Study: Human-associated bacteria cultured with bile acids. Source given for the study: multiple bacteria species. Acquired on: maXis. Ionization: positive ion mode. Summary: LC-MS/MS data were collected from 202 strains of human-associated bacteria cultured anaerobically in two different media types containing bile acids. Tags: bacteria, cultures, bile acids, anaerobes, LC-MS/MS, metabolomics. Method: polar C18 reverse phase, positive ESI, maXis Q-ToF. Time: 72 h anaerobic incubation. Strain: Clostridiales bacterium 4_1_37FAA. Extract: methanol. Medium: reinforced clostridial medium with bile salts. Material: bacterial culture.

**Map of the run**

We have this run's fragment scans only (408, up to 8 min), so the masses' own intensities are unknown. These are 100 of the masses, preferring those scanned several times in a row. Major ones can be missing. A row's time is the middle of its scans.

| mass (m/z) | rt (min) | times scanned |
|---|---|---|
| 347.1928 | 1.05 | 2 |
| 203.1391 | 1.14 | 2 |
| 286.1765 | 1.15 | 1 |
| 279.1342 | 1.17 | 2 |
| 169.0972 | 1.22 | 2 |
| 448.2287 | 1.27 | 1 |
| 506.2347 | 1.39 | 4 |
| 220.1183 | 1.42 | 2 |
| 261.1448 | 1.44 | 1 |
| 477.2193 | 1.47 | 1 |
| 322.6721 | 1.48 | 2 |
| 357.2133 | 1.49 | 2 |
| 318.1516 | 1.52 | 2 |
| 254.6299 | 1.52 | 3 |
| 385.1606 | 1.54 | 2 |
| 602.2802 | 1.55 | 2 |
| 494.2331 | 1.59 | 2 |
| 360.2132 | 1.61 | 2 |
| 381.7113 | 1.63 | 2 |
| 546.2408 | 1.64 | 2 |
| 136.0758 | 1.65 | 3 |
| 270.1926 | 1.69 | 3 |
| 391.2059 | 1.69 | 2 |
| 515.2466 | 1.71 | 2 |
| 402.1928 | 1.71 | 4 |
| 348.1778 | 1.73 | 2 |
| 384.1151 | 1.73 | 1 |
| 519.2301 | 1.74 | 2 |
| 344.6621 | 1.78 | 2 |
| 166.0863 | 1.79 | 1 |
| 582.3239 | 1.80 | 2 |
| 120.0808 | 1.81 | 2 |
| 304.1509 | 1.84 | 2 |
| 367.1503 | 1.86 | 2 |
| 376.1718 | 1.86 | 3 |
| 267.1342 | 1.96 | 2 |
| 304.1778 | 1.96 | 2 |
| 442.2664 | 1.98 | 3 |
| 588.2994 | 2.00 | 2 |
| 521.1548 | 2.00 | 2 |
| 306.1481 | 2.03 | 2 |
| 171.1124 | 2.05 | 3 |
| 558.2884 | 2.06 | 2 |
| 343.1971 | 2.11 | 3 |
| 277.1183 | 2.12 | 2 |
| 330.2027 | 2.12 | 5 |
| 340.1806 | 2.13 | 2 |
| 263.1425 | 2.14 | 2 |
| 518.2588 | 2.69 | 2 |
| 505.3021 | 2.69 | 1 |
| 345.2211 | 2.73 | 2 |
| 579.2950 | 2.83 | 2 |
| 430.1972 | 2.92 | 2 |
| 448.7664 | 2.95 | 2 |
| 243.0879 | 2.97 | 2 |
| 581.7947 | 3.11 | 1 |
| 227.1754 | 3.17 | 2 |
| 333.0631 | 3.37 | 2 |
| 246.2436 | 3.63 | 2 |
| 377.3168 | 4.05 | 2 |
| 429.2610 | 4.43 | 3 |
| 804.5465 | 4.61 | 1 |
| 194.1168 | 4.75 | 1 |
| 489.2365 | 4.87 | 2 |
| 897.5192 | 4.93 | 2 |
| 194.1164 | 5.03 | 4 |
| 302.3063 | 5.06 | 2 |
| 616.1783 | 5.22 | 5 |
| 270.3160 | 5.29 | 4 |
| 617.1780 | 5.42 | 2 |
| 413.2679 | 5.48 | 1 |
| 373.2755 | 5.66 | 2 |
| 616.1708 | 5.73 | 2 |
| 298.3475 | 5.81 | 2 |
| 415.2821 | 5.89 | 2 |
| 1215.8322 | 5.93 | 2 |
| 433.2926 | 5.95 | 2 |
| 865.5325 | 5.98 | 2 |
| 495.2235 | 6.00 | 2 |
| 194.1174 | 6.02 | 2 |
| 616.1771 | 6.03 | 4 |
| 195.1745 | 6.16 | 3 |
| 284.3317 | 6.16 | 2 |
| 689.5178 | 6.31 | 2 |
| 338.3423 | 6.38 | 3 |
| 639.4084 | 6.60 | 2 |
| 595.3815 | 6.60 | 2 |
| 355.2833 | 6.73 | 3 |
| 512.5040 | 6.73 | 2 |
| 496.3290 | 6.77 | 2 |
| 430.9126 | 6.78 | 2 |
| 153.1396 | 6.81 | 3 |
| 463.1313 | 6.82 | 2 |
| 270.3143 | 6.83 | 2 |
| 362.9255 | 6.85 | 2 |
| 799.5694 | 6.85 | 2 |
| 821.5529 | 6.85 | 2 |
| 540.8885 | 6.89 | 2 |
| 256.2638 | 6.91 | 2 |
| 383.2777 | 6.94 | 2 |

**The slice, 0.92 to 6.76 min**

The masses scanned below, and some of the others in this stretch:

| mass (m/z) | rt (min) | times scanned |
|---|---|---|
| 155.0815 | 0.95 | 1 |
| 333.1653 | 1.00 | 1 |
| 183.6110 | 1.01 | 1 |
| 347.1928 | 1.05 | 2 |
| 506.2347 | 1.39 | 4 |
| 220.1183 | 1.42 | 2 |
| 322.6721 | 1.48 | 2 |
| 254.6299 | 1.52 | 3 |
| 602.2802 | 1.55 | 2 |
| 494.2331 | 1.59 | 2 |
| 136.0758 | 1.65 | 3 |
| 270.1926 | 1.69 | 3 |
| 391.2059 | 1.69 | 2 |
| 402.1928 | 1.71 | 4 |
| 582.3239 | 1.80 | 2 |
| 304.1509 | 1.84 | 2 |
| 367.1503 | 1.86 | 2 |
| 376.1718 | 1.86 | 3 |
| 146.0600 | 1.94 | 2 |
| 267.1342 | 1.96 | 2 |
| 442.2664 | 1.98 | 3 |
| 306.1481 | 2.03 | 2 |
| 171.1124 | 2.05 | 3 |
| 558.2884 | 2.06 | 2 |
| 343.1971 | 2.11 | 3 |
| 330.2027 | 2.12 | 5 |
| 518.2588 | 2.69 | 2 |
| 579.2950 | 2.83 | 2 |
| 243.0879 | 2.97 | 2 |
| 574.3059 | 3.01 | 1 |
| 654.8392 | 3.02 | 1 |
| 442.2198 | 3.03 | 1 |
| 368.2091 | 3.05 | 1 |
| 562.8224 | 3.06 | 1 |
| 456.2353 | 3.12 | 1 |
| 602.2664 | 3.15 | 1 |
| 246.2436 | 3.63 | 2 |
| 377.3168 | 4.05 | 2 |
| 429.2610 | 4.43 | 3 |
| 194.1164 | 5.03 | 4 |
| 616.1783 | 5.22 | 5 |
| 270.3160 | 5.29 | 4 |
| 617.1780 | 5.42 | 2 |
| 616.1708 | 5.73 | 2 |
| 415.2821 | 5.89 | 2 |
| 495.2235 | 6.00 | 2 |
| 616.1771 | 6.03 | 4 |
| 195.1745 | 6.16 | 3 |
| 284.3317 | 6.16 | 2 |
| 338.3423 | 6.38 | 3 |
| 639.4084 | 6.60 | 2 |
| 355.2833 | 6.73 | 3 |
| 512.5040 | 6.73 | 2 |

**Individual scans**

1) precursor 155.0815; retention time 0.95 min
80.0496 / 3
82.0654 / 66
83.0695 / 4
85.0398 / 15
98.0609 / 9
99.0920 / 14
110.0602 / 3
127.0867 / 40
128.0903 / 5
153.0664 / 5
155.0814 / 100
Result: [M+H]+ of C7H10N2O2; probably Cyclo-prolylglycine, O=C1NCC(=O)N2CCCC12 or a near isomer.
Peaks: m/z 155.0814 C7H11N2O2+ precursor; m/z 127.0867 C6H11N2O+; m/z 110.0602 C6H8NO+; m/z 99.0920 C5H11N2+; m/z 98.0609 C5H8NO+; m/z 85.0398 C3H5N2O+; m/z 82.0654 C5H8N+; m/z 80.0496 C5H6N+

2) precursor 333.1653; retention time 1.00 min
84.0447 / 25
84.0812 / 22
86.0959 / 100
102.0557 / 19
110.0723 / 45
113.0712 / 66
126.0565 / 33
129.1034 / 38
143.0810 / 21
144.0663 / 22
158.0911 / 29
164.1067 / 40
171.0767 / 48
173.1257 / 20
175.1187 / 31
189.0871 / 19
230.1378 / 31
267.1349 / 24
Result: Ion formula probably C14H25N2O7+. Another ion of the same compound would help confirm this.
Peaks: m/z 267.1349 C13H19N2O4+; m/z 230.1378 C11H20NO4+; m/z 189.0871 C7H13N2O4+; m/z 171.0767 C7H11N2O3+; m/z 164.1067 C10H14NO+; m/z 144.0663 C6H10NO3+; m/z 143.0810 C6H11N2O2+; m/z 113.0712 C5H9N2O+; m/z 102.0557 C4H8NO2+; m/z 86.0959 C5H12N+; m/z 84.0812 C5H10N+; m/z 84.0447 C4H6NO+

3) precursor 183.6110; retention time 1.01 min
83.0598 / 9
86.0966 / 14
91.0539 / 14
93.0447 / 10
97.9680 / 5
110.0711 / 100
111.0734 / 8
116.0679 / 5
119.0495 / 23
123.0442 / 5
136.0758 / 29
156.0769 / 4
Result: Formula: undetermined. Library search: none.

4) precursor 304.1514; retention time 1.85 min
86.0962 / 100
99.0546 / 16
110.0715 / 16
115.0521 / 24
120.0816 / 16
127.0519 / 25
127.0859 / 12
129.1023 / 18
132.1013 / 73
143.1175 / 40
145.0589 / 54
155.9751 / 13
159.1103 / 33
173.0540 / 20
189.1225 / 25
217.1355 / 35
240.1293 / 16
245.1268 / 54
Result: Likely formula C12H21N3O6 ([M+H]+, ion C12H22N3O6+).
Peaks: m/z 189.1225 C8H17N2O3+; m/z 143.1175 C7H15N2O+; m/z 132.1013 C6H14NO2+; m/z 129.1023 C6H13N2O+; m/z 127.0859 C6H11N2O+; m/z 120.0816 C8H10N+; m/z 110.0715 C5H8N3+; m/z 99.0546 C4H7N2O+; m/z 86.0962 C5H12N+
Chance of each structure for C12H21N3O6 [M+H]+: Asp-Gly-Leu, CC(C)CC(NC(=O)CNC(=O)C(N)CC(=O)O)C(=O)O, p=0.14; Asp-Gly-Ile, CCC(C)C(NC(=O)CNC(=O)C(N)CC(=O)O)C(=O)O, p=0.08; something else, p=0.78

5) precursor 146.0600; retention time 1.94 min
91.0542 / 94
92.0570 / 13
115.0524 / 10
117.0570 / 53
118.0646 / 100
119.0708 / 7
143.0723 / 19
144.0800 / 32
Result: Composition C9H8NO+; not identified further. Class: Indoles and derivatives. Possibly formed in the source.
Peaks: m/z 118.0646 C8H8N+; m/z 117.0570 C8H7N+•; m/z 91.0542 C7H7+

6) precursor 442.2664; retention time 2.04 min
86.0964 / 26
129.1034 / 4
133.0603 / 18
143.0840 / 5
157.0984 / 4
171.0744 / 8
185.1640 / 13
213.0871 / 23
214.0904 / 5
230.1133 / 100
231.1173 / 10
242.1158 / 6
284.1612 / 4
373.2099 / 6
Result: Likely formula C20H35N5O6 ([M+H]+, ion C20H36N5O6+).
Peaks: m/z 373.2099 C16H29N4O6+; m/z 284.1612 C13H22N3O4+; m/z 230.1133 C9H16N3O4+; m/z 213.0871 C9H13N2O4+; m/z 133.0603 C4H9N2O3+; m/z 86.0964 C5H12N+
Chance of each structure for C20H35N5O6 [M+H]+: CC(C)CC(N)C(=O)NC(C(=O)N1CCCC1C(=O)NC(CC(N)=O)C(=O)O)C(C)C (in silico), p=0.09; CCC(C)C(N)C(=O)NC(C(=O)N1CCCC1C(=O)NC(CC(N)=O)C(=O)O)C(C)C (in silico), p=0.06; something else, p=0.85

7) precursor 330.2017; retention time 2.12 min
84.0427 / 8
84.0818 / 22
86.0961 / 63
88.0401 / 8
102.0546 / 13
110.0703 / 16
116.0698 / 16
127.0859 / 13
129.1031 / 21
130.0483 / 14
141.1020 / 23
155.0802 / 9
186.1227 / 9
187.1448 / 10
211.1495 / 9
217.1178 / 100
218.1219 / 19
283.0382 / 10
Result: Likely formula C15H27N3O5 ([M+H]+, ion C15H28N3O5+).
Peaks: m/z 217.1178 C9H17N2O4+; m/z 187.1448 C9H19N2O2+; m/z 141.1020 C7H13N2O+; m/z 129.1031 C6H13N2O+; m/z 127.0859 C6H11N2O+; m/z 116.0698 C5H10NO2+; m/z 102.0546 C4H8NO2+; m/z 88.0401 C3H6NO2+; m/z 86.0961 C5H12N+; m/z 84.0818 C5H10N+

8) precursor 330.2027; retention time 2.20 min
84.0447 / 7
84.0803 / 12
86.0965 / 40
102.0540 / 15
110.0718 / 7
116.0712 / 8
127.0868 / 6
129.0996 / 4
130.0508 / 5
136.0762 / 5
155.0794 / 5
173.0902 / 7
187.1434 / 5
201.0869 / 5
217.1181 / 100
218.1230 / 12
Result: Likely formula C15H27N3O5 ([M+H]+, ion C15H28N3O5+).
Peaks: m/z 217.1181 C9H17N2O4+; m/z 201.0869 C8H13N2O4+; m/z 187.1434 C9H19N2O2+; m/z 136.0762 C8H10NO+; m/z 130.0508 C5H8NO3+; m/z 127.0868 C6H11N2O+; m/z 116.0712 C5H10NO2+; m/z 110.0718 C5H8N3+; m/z 86.0965 C5H12N+; m/z 84.0803 C5H10N+; m/z 84.0447 C4H6NO+

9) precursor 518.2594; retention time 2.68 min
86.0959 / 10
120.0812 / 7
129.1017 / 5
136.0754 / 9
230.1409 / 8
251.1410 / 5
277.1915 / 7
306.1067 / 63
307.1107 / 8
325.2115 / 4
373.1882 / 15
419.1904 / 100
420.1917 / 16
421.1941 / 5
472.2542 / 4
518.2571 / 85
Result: Likely formula C23H37N5O7 ([M+Na]+, ion C23H37N5NaO7+).
Peaks: m/z 518.2571 C23H37N5NaO7+ precursor; m/z 472.2542 C22H35N5NaO5+; m/z 306.1067 C12H17N3NaO5+; m/z 251.1410 C16H20NaO+; m/z 230.1409 C12H16N5+; m/z 136.0754 C8H10NO+; m/z 129.1017 C6H13N2O+; m/z 120.0812 C8H10N+; m/z 86.0959 C5H12N+

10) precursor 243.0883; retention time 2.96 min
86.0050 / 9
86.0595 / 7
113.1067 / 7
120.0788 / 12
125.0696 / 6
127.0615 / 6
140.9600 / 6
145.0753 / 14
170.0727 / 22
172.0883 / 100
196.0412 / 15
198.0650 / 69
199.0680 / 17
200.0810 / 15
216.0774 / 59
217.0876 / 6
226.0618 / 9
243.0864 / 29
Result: Composition C12H11N4O2+; not identified further. A better scan would help confirm this.

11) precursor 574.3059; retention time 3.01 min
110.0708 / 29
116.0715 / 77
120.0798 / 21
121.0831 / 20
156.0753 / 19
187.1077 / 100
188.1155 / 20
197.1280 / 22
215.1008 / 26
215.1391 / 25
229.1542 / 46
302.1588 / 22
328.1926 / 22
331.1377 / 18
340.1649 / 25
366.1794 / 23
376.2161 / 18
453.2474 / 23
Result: Ranked ion formulas (unconfirmed): C30H37FN9O2+ 0.88. If right, neutral C30H36FN9O2, [M+H]+. Under C30H37FN9O2+: assigned product ions: 376.2161 C19H27FN5O2+, 328.1926 C18H23FN5+, 188.1155 C6H14N5O2+, 116.0715 C5H10NO2+, 110.0708 C5H8N3+. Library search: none.

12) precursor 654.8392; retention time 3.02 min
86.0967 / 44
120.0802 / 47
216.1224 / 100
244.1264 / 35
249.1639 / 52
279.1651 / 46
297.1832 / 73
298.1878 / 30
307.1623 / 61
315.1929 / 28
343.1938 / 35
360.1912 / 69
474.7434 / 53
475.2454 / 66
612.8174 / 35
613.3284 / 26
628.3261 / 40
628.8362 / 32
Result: By mass alone: 120.0802 C8H10N+, 86.0967 C5H12N+. Possible markers: 120.0802 (phenylalanine immonium), 86.0967 (leucine or isoleucine immonium). Formula: undetermined. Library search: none.

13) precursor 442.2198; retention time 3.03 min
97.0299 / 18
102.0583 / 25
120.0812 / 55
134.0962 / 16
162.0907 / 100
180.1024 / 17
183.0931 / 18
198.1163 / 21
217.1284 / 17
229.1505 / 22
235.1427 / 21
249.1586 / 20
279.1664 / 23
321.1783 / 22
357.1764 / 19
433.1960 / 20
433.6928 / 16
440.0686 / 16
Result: By mass alone: 134.0962 C9H12N+, 120.0812 C8H10N+. Possible markers: 120.0812 (phenylalanine immonium). Formula: undetermined. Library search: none.

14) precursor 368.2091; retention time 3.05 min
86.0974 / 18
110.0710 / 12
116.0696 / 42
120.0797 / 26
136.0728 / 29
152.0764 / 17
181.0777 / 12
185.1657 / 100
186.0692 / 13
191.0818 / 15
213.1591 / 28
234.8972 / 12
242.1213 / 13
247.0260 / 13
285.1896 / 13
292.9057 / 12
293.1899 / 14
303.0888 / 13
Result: By mass alone: 110.0710 C5H8N3+, 86.0974 C5H12N+. Possible markers: 86.0974 (leucine or isoleucine immonium). Formula: undetermined. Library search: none.

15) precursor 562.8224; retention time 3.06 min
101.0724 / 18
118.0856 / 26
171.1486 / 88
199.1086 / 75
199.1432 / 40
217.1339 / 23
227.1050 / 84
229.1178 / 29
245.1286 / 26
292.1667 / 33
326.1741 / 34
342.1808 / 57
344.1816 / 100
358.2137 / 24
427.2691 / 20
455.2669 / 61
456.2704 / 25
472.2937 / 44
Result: By mass alone: 118.0856 C5H12NO2+. Formula: undetermined. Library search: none.

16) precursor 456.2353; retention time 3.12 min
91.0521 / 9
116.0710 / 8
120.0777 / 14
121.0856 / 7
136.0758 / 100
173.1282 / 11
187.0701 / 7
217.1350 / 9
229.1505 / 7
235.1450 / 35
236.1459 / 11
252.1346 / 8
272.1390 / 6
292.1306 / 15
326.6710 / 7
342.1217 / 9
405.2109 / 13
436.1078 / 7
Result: By mass alone: 121.0856 C5H13O3+, 116.0710 C5H10NO2+. Formula: undetermined. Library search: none.

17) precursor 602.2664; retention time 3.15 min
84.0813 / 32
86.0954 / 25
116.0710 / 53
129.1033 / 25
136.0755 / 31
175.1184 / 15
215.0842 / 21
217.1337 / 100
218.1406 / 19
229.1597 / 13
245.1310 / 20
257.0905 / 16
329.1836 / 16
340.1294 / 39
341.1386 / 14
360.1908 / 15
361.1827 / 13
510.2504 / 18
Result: Likely formula C29H39N5O7S ([M+H]+, ion C29H40N5O7S+). A better scan would help confirm this.
Peaks: m/z 361.1827 C21H29O3S+; m/z 257.0905 C6H17N4O5S+; m/z 229.1597 C16H21O+; m/z 218.1406 C11H16N5+; m/z 217.1337 C13H17N2O+; m/z 215.0842 C9H15N2O2S+; m/z 175.1184 C6H15N4O2+; m/z 136.0755 C8H10NO+; m/z 129.1033 C6H13N2O+; m/z 116.0710 C5H10NO2+; m/z 84.0813 C5H10N+
Chance of each structure for C29H39N5O7S [M+H]+: CSCCC(NC(=O)C1CCC(=O)N1)C(=O)N1CCCC1C(=O)NC(Cc1ccccc1)C(=O)N1CCCC1C(=O)O (in silico), p=0.18; something else, p=0.82

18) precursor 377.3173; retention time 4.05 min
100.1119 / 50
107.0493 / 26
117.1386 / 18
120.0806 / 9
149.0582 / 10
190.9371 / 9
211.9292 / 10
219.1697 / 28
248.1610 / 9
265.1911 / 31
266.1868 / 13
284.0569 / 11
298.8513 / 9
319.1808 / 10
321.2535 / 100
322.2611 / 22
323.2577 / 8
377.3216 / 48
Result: Composition C23H41N2O2+; not identified further.
Peaks: m/z 322.2611 C19H34N2O2+•; m/z 321.2535 C19H33N2O2+; m/z 265.1911 C15H25N2O2+; m/z 120.0806 C8H10N+; m/z 117.1386 C6H17N2+; m/z 107.0493 C7H7O+; m/z 100.1119 C6H14N+
Chance of each structure for C23H40N2O2 [M+H]+: CC(C)(C)c1cc(CCC(=O)NCCCCCCN)cc(C(C)(C)C)c1O, p=0.21; CCCCCC(N)NC(=O)CCc1cc(C(C)(C)C)c(O)c(C(C)(C)C)c1, p=0.04; something else, p=0.75

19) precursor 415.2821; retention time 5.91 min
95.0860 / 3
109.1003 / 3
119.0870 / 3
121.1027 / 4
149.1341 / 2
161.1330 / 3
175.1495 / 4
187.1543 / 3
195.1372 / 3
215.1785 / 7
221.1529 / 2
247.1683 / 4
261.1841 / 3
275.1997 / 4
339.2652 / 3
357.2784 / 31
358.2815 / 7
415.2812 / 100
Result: Composition C24H40NaO4+; not identified further. Class: Steroids and steroid derivatives.
Peaks: m/z 415.2812 C24H40NaO4+ precursor; m/z 339.2652 C22H36NaO+; m/z 221.1529 C14H21O2+; m/z 195.1372 C12H19O2+; m/z 161.1330 C12H17+; m/z 109.1003 C8H13+; m/z 95.0860 C7H11+

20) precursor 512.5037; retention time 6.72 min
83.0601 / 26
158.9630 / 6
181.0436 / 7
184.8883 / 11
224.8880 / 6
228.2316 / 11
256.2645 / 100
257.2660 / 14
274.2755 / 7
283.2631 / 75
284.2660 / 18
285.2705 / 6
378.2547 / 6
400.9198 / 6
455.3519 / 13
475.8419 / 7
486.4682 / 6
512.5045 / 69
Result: Composition C32H66NO3+; not identified further.
Peaks: m/z 512.5045 C32H66NO3+ precursor; m/z 283.2631 C18H35O2+; m/z 274.2755 C16H36NO2+; m/z 256.2645 C16H34NO+; m/z 228.2316 C14H30NO+

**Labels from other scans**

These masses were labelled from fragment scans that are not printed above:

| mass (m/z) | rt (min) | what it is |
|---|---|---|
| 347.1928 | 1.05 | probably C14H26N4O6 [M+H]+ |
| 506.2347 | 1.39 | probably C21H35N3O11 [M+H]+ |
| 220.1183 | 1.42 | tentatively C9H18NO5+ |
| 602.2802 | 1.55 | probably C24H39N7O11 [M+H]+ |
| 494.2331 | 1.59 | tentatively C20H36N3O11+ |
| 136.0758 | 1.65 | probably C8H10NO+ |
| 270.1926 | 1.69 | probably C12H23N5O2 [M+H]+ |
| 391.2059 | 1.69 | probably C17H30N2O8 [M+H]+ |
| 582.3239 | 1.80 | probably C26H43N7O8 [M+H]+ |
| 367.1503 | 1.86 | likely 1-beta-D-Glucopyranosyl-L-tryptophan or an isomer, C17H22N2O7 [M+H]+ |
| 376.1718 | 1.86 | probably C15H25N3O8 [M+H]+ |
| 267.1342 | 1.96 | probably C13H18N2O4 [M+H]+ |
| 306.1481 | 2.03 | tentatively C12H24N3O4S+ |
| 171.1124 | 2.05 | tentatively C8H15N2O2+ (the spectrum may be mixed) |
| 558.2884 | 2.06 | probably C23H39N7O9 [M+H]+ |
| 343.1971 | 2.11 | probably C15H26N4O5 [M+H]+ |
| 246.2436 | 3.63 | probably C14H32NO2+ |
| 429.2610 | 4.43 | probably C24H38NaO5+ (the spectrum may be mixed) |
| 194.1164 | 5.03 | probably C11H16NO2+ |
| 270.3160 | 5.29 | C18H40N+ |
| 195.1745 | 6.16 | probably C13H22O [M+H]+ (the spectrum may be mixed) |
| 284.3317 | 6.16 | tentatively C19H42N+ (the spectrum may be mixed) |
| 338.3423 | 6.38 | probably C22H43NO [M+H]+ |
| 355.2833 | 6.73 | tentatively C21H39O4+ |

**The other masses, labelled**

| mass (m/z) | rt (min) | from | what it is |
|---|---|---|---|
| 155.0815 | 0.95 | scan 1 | likely Cyclo-prolylglycine or an isomer, C7H10N2O2 [M+H]+ |
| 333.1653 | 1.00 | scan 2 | tentatively C14H25N2O7+ |
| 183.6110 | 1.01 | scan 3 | not assigned |
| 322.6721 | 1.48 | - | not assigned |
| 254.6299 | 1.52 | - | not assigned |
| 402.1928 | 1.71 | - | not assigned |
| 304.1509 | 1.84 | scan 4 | probably C12H21N3O6 [M+H]+ |
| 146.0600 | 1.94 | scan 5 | C9H8NO+ |
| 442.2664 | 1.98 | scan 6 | probably C20H35N5O6 [M+H]+ |
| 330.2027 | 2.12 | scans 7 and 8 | probably C15H27N3O5 [M+H]+ |
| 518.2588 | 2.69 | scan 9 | probably C23H37N5O7 [M+Na]+ |
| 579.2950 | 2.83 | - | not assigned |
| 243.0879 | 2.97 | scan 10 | probably C12H11N4O2+ |
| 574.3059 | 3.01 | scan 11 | not assigned |
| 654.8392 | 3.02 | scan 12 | not assigned |
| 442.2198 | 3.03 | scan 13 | not assigned |
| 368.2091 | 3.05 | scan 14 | not assigned |
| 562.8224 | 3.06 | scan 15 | not assigned |
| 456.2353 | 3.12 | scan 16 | not assigned |
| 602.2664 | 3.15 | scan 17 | probably C29H39N5O7S [M+H]+ |
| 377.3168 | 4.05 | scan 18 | C23H41N2O2+ |
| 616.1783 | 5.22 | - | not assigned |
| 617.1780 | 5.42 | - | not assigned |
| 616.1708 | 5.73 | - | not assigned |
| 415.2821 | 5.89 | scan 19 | C24H40NaO4+ |
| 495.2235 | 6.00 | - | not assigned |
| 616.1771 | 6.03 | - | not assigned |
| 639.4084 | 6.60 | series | likely a PEG-type polymer or detergent, in a series with steps of C2H4O |
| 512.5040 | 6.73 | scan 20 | C32H66NO3+ |